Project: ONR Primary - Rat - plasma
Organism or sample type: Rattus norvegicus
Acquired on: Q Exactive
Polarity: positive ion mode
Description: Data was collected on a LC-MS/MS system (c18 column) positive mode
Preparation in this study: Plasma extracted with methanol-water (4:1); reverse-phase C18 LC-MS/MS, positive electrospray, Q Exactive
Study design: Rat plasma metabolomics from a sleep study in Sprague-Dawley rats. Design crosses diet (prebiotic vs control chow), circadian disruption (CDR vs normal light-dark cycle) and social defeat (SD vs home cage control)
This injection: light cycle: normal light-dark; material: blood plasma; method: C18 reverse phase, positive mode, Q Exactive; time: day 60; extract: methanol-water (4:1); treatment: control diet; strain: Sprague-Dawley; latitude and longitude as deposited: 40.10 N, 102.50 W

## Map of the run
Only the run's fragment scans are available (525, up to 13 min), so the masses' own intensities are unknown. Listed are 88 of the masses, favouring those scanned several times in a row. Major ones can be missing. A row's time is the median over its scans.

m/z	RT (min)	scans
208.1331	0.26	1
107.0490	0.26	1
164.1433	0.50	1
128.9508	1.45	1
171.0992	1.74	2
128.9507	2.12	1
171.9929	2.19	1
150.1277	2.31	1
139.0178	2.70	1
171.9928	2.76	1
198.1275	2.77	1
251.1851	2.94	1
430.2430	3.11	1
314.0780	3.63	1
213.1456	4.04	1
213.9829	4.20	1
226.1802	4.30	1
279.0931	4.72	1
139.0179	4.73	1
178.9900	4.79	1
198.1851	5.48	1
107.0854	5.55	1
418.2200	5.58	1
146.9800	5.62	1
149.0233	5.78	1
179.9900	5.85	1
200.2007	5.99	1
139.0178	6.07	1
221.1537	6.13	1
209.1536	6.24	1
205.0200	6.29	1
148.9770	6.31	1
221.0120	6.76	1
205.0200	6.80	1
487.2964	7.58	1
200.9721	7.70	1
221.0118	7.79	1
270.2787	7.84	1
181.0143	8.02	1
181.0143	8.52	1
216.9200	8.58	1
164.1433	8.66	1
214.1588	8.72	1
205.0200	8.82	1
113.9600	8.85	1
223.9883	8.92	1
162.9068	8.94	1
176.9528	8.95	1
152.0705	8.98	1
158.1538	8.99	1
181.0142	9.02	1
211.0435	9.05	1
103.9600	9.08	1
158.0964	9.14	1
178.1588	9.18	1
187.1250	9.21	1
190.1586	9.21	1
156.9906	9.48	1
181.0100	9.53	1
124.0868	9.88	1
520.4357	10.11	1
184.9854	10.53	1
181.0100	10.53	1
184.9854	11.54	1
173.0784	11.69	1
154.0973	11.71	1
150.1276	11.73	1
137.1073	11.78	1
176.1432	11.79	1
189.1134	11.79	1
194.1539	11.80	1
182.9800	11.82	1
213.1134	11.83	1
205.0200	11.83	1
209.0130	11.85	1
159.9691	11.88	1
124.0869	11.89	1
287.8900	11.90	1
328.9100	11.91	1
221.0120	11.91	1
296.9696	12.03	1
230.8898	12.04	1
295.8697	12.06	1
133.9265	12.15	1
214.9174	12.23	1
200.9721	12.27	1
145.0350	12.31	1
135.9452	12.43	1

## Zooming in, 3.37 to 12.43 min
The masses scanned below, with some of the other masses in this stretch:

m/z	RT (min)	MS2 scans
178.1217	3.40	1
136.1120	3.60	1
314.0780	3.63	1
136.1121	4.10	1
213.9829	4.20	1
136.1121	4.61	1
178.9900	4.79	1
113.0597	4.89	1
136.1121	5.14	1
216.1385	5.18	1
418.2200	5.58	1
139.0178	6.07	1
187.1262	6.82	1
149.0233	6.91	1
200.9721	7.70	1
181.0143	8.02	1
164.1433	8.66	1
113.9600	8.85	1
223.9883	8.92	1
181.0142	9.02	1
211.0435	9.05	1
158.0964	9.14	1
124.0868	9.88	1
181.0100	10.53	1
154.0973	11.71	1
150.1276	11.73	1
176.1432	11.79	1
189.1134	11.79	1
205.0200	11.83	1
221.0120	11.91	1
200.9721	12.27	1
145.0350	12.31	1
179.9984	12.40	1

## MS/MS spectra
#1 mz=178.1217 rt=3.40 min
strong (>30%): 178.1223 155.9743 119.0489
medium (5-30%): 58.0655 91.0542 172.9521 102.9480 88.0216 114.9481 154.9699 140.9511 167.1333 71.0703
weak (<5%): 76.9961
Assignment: Composition C11H16NO+; not identified further.

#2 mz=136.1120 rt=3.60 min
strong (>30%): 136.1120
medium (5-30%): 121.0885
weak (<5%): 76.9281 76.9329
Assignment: Composition C9H14N+; not identified further.
Annotated peaks: 121.0885 C8H11N+•; 136.1120 C9H14N+ precursor

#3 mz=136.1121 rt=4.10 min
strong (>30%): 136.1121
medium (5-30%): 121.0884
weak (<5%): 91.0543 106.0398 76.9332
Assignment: Composition C9H14N+; not identified further.
Annotated peaks: 91.0543 C7H7+ (loss of C2H7N); 121.0884 C8H11N+•; 136.1121 C9H14N+ precursor

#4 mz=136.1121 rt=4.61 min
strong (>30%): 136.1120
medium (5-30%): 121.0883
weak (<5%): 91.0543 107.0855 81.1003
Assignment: Composition C9H14N+; not identified further.
Annotated peaks: 91.0543 C7H7+ (loss of C2H7N); 107.0855 C8H11+ (loss of CH3N); 121.0883 C8H11N+•; 136.1120 C9H14N+ precursor

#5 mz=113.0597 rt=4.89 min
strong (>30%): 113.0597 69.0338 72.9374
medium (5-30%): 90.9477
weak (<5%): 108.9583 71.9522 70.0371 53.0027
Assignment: Tentatively (Hydroxyethyl)methacrylate, C=C(C)C(=O)OCCO (C6H10O3, [M+H-H2O]+).
Annotated peaks: 69.0338 C4H5O+ (loss of C2H4O); 113.0597 C6H9O2+ precursor
Ranked candidates for C6H10O3 [M+H-H2O]+: (Hydroxyethyl)methacrylate, C=C(C)C(=O)OCCO (0.70); other (0.30)

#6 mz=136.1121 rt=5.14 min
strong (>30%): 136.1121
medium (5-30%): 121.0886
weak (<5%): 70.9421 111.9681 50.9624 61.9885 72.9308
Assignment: Composition C9H14N+; not identified further.
Annotated peaks: 121.0886 C8H11N+•; 136.1121 C9H14N+ precursor

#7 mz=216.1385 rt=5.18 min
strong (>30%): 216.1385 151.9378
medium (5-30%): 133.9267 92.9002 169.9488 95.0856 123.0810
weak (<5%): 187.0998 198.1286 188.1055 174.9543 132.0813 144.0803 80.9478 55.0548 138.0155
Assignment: Likely inorganic or metal-containing ion.

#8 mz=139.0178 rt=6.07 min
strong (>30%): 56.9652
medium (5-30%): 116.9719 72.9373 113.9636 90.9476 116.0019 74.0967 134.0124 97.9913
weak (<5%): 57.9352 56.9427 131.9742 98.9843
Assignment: Likely inorganic or metal-containing ion.

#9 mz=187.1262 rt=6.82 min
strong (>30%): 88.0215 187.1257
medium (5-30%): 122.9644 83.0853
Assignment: Tentatively 3-cyclohexyl-1,1-dimethylthiourea, CN(C)C(=S)NC1CCCCC1 (C9H18N2S, [M+H]+).
Annotated peaks: 83.0853 C6H11+; 88.0215 C3H6NS+ (loss of C6H13N); 187.1257 C9H19N2S+ precursor
Ranked candidates for C9H18N2S [M+H]+: 3-cyclohexyl-1,1-dimethylthiourea, CN(C)C(=S)NC1CCCCC1 (0.62); other (0.38)

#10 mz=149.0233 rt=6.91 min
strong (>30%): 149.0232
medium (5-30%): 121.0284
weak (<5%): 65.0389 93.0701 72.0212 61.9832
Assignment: Composition C8H5O3+; not identified further.
Annotated peaks: 65.0389 C5H5+ (loss of C3O3); 121.0284 C7H5O2+ (loss of CO); 149.0232 C8H5O3+ precursor

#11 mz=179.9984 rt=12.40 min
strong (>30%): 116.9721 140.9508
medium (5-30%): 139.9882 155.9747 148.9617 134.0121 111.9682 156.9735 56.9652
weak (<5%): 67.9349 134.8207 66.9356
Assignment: Likely inorganic or metal-containing ion.

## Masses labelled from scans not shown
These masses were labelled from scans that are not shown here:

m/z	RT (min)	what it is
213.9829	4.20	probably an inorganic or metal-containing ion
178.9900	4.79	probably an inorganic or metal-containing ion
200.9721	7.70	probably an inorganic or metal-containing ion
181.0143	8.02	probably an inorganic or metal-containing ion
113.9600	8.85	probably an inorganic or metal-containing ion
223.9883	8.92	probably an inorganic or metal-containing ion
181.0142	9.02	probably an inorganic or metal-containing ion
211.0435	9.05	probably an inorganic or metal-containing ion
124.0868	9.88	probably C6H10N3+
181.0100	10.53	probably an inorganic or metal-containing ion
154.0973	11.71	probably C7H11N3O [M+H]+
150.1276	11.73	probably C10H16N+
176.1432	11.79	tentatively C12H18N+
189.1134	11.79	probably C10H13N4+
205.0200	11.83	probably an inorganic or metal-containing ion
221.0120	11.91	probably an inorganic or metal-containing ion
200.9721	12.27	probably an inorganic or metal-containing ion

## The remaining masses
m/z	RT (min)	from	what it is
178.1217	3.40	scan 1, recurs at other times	probably C11H16NO+ (perhaps background, or a peak's tail)
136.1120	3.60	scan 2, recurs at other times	C9H14N+ (perhaps background, or a peak's tail)
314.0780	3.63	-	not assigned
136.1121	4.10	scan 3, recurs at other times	C9H14N+ (perhaps background, or a peak's tail)
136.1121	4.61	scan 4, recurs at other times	C9H14N+ (perhaps background, or a peak's tail)
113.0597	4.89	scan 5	tentatively (Hydroxyethyl)methacrylate, C6H10O3 [M+H-H2O]+, usually a lab contaminant
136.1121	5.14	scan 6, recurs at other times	C9H14N+ (perhaps background, or a peak's tail)
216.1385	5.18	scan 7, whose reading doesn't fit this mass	not assigned
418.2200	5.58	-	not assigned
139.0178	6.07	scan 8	probably an inorganic or metal-containing ion
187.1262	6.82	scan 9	tentatively 3-cyclohexyl-1,1-dimethylthiourea, C9H18N2S [M+H]+
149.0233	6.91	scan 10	C8H5O3+
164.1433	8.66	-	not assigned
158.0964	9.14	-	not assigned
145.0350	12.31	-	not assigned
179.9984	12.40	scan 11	probably an inorganic or metal-containing ion